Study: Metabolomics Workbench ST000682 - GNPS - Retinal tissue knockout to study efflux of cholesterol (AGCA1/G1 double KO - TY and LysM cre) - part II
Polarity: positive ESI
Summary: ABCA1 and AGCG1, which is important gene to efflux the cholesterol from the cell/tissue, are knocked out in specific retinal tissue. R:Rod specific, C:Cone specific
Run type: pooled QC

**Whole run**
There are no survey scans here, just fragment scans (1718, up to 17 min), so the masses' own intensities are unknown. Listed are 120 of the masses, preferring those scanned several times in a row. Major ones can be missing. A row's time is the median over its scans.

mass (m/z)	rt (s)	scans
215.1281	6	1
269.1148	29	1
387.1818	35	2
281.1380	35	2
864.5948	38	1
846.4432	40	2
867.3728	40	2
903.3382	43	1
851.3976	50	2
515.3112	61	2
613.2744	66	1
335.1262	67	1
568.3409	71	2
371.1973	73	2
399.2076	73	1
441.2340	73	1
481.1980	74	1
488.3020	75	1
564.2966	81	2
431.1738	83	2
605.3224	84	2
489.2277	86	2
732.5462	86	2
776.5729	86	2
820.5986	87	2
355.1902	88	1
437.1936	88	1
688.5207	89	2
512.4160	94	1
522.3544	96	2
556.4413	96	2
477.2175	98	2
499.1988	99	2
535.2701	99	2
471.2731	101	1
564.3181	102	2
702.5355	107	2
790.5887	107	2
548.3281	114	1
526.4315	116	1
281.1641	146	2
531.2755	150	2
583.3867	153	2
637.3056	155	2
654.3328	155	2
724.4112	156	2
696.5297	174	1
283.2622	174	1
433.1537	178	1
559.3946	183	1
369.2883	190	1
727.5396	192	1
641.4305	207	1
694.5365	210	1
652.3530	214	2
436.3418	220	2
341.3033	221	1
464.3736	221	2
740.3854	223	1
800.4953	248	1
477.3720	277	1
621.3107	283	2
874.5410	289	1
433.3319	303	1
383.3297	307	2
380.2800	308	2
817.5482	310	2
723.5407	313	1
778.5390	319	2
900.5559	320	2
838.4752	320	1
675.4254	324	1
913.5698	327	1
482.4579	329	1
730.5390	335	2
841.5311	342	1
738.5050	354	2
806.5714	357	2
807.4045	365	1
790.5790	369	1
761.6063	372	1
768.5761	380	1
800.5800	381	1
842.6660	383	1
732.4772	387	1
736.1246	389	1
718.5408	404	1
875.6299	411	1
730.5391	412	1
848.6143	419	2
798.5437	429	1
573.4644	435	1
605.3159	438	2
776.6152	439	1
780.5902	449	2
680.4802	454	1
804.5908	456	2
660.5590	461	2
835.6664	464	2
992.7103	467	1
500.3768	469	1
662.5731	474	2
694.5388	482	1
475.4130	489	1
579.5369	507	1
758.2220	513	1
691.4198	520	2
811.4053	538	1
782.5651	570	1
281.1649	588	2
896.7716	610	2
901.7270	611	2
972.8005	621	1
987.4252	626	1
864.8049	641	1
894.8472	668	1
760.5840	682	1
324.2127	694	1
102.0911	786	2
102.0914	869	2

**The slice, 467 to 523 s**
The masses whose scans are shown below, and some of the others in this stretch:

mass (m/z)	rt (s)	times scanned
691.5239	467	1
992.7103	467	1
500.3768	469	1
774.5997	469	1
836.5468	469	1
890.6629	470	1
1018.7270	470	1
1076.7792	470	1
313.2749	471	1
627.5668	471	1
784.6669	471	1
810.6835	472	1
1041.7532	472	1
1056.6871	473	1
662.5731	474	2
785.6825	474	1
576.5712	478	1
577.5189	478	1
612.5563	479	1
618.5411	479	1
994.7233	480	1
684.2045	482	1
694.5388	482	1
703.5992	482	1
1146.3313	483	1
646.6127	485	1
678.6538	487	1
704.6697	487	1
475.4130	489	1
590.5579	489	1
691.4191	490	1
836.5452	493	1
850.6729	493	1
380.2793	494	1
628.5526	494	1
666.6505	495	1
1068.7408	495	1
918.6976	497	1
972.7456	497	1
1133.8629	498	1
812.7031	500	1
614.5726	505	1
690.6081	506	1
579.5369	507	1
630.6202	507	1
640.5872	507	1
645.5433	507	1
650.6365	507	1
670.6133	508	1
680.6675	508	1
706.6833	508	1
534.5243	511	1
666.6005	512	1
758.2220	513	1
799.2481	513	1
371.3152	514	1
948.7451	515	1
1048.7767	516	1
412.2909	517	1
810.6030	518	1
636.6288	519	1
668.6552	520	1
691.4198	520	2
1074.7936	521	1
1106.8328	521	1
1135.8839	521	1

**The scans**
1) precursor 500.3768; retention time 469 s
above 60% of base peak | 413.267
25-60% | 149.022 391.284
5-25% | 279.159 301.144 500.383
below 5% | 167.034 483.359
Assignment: Ranked ion formulas (unconfirmed): C31H50NO4+, score 0.21. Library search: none.

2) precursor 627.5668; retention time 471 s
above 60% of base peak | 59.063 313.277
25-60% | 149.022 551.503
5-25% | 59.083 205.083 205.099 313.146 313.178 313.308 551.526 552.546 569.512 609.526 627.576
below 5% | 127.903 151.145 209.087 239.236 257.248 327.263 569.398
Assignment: Ion formula C37H75N2O5+; adduct and structure open. This ion alone may not settle the call. Confidence 0.95.
Peaks: 149.022 C8H5O3+ | 205.083 C7H13N2O5+ | 239.236 C16H31O+ | 313.277 C22H35N+• | 313.308 C20H41O2+ | 327.263 C18H35N2O3+ | 551.503 C35H67O4+ (C2H8N2O lost) | 569.512 C35H69O5+ (C2H6N2 lost)

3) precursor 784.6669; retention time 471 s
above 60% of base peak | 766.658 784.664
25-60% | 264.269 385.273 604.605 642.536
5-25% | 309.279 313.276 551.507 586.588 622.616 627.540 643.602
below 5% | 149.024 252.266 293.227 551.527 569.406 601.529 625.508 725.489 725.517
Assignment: Lipid: HexCer 18:1;O2/22:0 (C46H89NO8, [M+H]+).
Peaks: 264.269 C18H34N+ | 309.279 C20H37O2+ | 313.276 C22H35N+• | 385.273 C25H37O3+ | 551.507 C35H67O4+ | 604.605 C40H78NO2+ (C6H12O6 lost) | 622.616 C40H80NO3+ (C6H10O5 lost) | 643.602 C43H79O3+ | 766.658 C46H88NO7+ (H2O lost) | 784.664 C46H90NO8+ precursor

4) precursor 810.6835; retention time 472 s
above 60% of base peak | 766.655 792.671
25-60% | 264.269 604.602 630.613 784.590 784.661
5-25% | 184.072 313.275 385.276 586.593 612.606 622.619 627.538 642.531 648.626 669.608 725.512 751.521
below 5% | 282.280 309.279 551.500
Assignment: Lipid: HexCer 18:1;O2/24:1 (C48H91NO8, [M+H]+). Double-bond positions are not determined.
Peaks: 264.269 C18H34N+ | 282.280 C18H36NO+ | 309.279 C20H37O2+ | 385.276 C25H37O3+ | 551.500 C35H67O4+ | 586.593 C40H76NO+ | 604.602 C40H78NO2+ | 612.606 C42H78NO+ (C6H14O7 lost) | 630.613 C46H78+• | 642.531 C37H72NO7+ (C11H20O lost) | 648.626 C42H82NO3+ (C6H10O5 lost) | 766.655 C46H88NO7+ (C2H4O lost) | 784.661 C46H90NO8+ (C2H2 lost) | 792.671 C48H90NO7+ (H2O lost)

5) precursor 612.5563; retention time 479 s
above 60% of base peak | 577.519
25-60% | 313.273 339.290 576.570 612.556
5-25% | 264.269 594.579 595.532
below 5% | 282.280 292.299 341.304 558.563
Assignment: Ion formula C37H74NO5+; adduct and structure open. Confidence 1.00. Likely class: Glycerolipids.
Peaks: 264.269 C18H34N+ | 292.299 C20H38N+ | 313.273 C19H37O3+ | 339.290 C21H39O3+ | 577.519 C37H69O4+ (H2O + NH3 lost) | 595.532 C37H71O5+ (NH3 lost) | 612.556 C37H74NO5+ precursor

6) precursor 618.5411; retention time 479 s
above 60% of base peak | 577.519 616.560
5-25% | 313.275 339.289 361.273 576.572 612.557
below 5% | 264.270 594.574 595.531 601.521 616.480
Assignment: Likely inorganic or metal-containing ion. Confidence 0.80.

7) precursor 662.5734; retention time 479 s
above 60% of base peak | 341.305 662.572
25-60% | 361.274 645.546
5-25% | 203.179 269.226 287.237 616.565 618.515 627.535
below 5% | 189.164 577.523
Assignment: Level 3: DG 18:0_20:4 | C41H72O5 | [M+NH4]+. Chain lengths come from the fragments; sn-positions and double-bond positions are open.
Peaks: 203.179 C15H23+ | 269.226 C20H29+ | 287.237 C20H31O+ | 341.305 C21H41O3+ | 361.274 C23H37O3+ | 616.565 C40H74NO3+ (CH2O2 lost) | 627.535 C41H71O4+ (H2O + NH3 lost) | 645.546 C41H73O5+ (NH3 lost) | 662.572 C41H76NO5+ precursor

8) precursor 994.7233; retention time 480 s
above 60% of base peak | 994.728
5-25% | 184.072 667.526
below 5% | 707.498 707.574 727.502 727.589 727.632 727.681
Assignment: Ion formula probably C60H101NO8P+. Confidence 0.54.
Peaks: 184.072 C5H15NO4P+ | 707.498 C41H72O7P+ | 994.728 C60H101NO8P+ precursor

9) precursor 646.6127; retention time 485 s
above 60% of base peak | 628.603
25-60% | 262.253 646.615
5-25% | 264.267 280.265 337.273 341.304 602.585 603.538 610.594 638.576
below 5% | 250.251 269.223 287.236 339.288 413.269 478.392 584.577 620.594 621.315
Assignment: Ion C42H80NO3+, likely [M+H]+ of C42H79NO3; structure open. Confidence 0.94.
Peaks: 262.253 C18H32N+ | 264.267 C18H34N+ | 280.265 C18H34NO+ | 287.236 C20H31O+ | 337.273 C21H37O3+ | 341.304 C21H41O3+ | 602.585 C40H76NO2+ (C2H4O lost) | 610.594 C42H76NO+ (2 H2O lost) | 620.594 C40H78NO3+ (C2H2 lost) | 628.603 C42H78NO2+ (H2O lost) | 646.615 C42H80NO3+ precursor

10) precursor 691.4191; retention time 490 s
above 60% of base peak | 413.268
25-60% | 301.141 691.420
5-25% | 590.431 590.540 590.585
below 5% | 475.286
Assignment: Ion C40H60NaO8+, likely [M+Na]+ of C40H60O8; structure open. Confidence 0.72.

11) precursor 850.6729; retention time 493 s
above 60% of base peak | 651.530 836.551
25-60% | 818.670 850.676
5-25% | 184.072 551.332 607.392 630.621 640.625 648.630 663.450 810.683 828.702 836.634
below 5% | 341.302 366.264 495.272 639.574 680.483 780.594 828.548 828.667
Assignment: Ion formula probably C48H93NNaO9+. This ion alone may not settle the call.

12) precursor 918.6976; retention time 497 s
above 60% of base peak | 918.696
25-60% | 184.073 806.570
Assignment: [M+H]+ of PC 46:6, C54H96NO8P (rule-based lipid annotation). Only the total of carbons and double bonds is known.
Peaks: 184.073 C5H15NO4P+ | 806.570 C46H81NO8P+ (C8H16 lost) | 918.696 C54H97NO8P+ precursor

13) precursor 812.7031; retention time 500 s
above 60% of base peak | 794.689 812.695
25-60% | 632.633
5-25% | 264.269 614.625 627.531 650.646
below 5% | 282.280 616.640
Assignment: Ion C48H94NO8+, likely [M+H]+ of C48H93NO8; structure open. Confidence 1.00. Likely class: Sphingolipids.
Peaks: 264.269 C18H34N+ | 614.625 C42H80NO+ (C6H14O7 lost) | 632.633 C42H82NO2+ (C6H12O6 lost) | 650.646 C42H84NO3+ (C6H10O5 lost) | 794.689 C48H92NO7+ (H2O lost) | 812.695 C48H94NO8+ precursor

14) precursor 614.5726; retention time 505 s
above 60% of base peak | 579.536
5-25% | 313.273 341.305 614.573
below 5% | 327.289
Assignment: Ion formula probably C37H76NO5+.
Peaks: 313.273 C19H37O3+ | 341.305 C21H41O3+ | 579.536 C37H71O4+ (H2O + NH3 lost) | 614.573 C37H76NO5+ precursor

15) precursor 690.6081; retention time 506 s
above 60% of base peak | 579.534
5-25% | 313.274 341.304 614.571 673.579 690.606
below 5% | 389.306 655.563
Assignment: Ion formula probably C43H80NO5+.
Peaks: 313.274 C19H37O3+ | 341.304 C21H41O3+ | 579.534 C37H71O4+ (C6H9NO lost) | 614.571 C37H76NO5+ (C6H4 lost) | 673.579 C43H77O5+ (NH3 lost) | 690.606 C43H80NO5+ precursor

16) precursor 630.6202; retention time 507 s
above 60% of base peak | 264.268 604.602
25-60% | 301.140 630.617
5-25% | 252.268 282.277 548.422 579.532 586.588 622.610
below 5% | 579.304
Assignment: Ion formula C42H80NO2+; adduct and structure open. Confidence 0.97. Likely class: Sphingolipids.
Peaks: 252.268 C17H34N+ | 264.268 C18H34N+ | 586.588 C40H76NO+ (C2H4O lost) | 604.602 C40H78NO2+ (C2H2 lost) | 630.617 C42H80NO2+ precursor

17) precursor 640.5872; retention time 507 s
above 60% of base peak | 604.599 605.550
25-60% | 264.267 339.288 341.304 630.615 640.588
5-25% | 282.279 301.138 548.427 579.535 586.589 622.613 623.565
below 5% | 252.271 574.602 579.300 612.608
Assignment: Ion formula C39H78NO5+; adduct and structure open. This ion alone may not settle the call. Confidence 0.96.
Peaks: 264.267 C18H34N+ | 282.279 C18H36NO+ | 339.288 C21H39O3+ | 341.304 C21H41O3+ | 579.535 C37H71O4+ (C2H7NO lost) | 605.550 C39H73O4+ (H2O + NH3 lost) | 640.588 C39H78NO5+ precursor

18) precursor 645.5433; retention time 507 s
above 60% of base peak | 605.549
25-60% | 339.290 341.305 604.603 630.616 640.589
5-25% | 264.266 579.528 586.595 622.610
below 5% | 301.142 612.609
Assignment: Ion C39H74NaO5+, likely [M+Na]+ of C39H74O5; structure open. Confidence 0.97. Likely class: Glycerolipids.
Peaks: 339.290 C21H39O3+ | 341.305 C21H41O3+

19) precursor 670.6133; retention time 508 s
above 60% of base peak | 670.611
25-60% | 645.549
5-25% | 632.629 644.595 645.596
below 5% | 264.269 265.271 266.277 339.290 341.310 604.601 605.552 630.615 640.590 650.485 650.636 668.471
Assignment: Likely inorganic or metal-containing ion. Confidence 0.80.

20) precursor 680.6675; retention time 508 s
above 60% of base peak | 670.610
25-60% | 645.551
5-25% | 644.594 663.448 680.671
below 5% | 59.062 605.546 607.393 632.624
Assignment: Likely inorganic or metal-containing ion. Confidence 0.80.

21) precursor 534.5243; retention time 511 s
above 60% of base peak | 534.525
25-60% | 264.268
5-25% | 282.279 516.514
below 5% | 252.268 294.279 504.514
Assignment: Level 3: Cer 18:1;O2/17:0 | C35H69NO3 | [M+H-H2O]+.
Peaks: 252.268 C17H34N+ | 264.268 C18H34N+ | 282.279 C18H36NO+ | 294.279 C19H36NO+ | 516.514 C35H66NO+ (H2O lost) | 534.525 C35H68NO2+ precursor

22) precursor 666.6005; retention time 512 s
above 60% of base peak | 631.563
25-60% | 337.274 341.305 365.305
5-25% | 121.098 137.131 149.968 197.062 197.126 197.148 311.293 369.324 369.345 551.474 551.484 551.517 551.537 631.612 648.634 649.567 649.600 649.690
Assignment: Level 3: DG 38:2 | C41H76O5 | [M+NH4]+. Only the total of carbons and double bonds is known.
Peaks: 311.293 C20H39O2+ | 337.274 C21H37O3+ | 341.305 C21H41O3+ | 365.305 C23H41O3+ | 551.517 C39H67O+ | 551.537 C36H71O3+ (C5H9NO2 lost) | 631.563 C41H75O4+ (H2O + NH3 lost)

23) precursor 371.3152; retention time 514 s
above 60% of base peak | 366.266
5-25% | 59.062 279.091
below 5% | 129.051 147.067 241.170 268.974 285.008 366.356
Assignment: Ion formula probably C22H43O4+. Some main peaks are unassigned, so the spectrum may be mixed.

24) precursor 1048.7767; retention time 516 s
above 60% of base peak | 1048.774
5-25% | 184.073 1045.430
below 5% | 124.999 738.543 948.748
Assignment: Ion formula probably C64H107NO8P+. Confidence 0.52.
Peaks: 184.073 C5H15NO4P+ | 948.748 C63H98NO5+ | 1048.774 C64H107NO8P+ precursor

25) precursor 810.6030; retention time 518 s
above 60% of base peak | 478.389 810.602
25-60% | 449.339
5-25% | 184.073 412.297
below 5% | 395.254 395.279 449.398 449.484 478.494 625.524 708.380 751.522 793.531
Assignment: Ion C46H85NO8P+, likely [M+H]+ of C46H84NO8P; structure open. Confidence 0.81. Likely class: Glycerophospholipids.
Peaks: 184.073 C5H15NO4P+ | 449.339 C24H50O5P+ | 478.389 C29H52NO4+ | 810.602 C46H85NO8P+ precursor

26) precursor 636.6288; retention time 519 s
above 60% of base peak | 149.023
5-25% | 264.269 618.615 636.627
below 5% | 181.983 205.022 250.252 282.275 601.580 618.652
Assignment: Ion formula C41H82NO3+; adduct and structure open.

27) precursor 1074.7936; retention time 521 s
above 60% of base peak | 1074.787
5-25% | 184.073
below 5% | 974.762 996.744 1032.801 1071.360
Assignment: Ion formula probably C66H109NO8P+. This ion alone may not settle the call. Confidence 0.66.
Peaks: 184.073 C5H15NO4P+ | 996.744 C60H103NO8P+ (C6H6 lost) | 1074.787 C66H109NO8P+ precursor

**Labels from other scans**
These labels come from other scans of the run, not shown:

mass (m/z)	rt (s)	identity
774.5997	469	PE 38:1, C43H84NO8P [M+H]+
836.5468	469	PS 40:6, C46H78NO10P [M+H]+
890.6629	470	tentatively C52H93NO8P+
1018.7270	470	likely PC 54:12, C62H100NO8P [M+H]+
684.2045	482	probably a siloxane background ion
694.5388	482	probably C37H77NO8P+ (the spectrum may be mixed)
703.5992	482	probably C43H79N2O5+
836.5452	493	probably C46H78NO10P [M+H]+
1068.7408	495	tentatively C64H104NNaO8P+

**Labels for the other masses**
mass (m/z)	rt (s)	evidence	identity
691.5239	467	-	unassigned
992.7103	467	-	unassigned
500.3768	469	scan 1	unassigned
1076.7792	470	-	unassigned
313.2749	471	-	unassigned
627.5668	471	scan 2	probably C37H75N2O5+
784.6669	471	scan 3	HexCer 18:1;O2/22:0, C46H89NO8 [M+H]+
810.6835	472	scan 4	HexCer 18:1;O2/24:1, C48H91NO8 [M+H]+
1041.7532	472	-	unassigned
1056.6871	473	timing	probably [M+K]+ of the molecule that gives 1018.7270 (likely PC 54:12)
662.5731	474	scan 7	DG 18:0_20:4, C41H72O5 [M+NH4]+
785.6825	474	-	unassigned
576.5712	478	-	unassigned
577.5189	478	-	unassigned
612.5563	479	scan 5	C37H74NO5+
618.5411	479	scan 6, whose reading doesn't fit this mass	unassigned
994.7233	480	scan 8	tentatively C60H101NO8P+
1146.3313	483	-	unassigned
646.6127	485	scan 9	probably C42H79NO3 [M+H]+
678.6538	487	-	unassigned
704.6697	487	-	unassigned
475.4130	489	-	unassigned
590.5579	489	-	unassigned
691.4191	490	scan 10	probably C40H60O8 [M+Na]+
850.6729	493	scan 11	tentatively C48H93NNaO9+
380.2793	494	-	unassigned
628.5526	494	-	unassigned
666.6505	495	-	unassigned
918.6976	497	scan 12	PC 46:6, C54H96NO8P [M+H]+
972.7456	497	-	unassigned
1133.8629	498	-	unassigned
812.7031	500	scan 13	probably C48H93NO8 [M+H]+
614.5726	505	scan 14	tentatively C37H76NO5+
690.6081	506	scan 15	tentatively C43H80NO5+
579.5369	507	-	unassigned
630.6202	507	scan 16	C42H80NO2+
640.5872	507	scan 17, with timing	probably [M+NH4]+ of the molecule that gives 645.5433 (C39H74O5)
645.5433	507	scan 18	probably C39H74O5 [M+Na]+
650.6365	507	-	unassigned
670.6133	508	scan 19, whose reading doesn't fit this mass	unassigned
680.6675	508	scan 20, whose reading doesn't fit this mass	unassigned
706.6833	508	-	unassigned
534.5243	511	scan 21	Cer 18:1;O2/17:0, C35H69NO3 [M+H-H2O]+
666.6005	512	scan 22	DG 38:2, C41H76O5 [M+NH4]+
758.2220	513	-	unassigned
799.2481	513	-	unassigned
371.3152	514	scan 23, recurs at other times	tentatively C22H43O4+ (the spectrum may be mixed) (perhaps background, or a peak's tail)
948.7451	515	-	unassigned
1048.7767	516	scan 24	tentatively C64H107NO8P+
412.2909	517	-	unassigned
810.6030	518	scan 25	probably C46H84NO8P [M+H]+
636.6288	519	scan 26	probably C41H82NO3+
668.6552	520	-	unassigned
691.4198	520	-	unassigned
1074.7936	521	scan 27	tentatively C66H109NO8P+
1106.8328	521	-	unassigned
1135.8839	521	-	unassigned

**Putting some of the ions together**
- At 470 s, 2 masses probably come from one molecule, likely PC 54:12 (C62H100NO8P): 1018.7270 [M+H]+ and 1056.6871 [M+K]+.
- At 507 s, 2 masses probably come from one molecule, C39H74O5: 645.5433 [M+Na]+ and 640.5872 [M+NH4]+.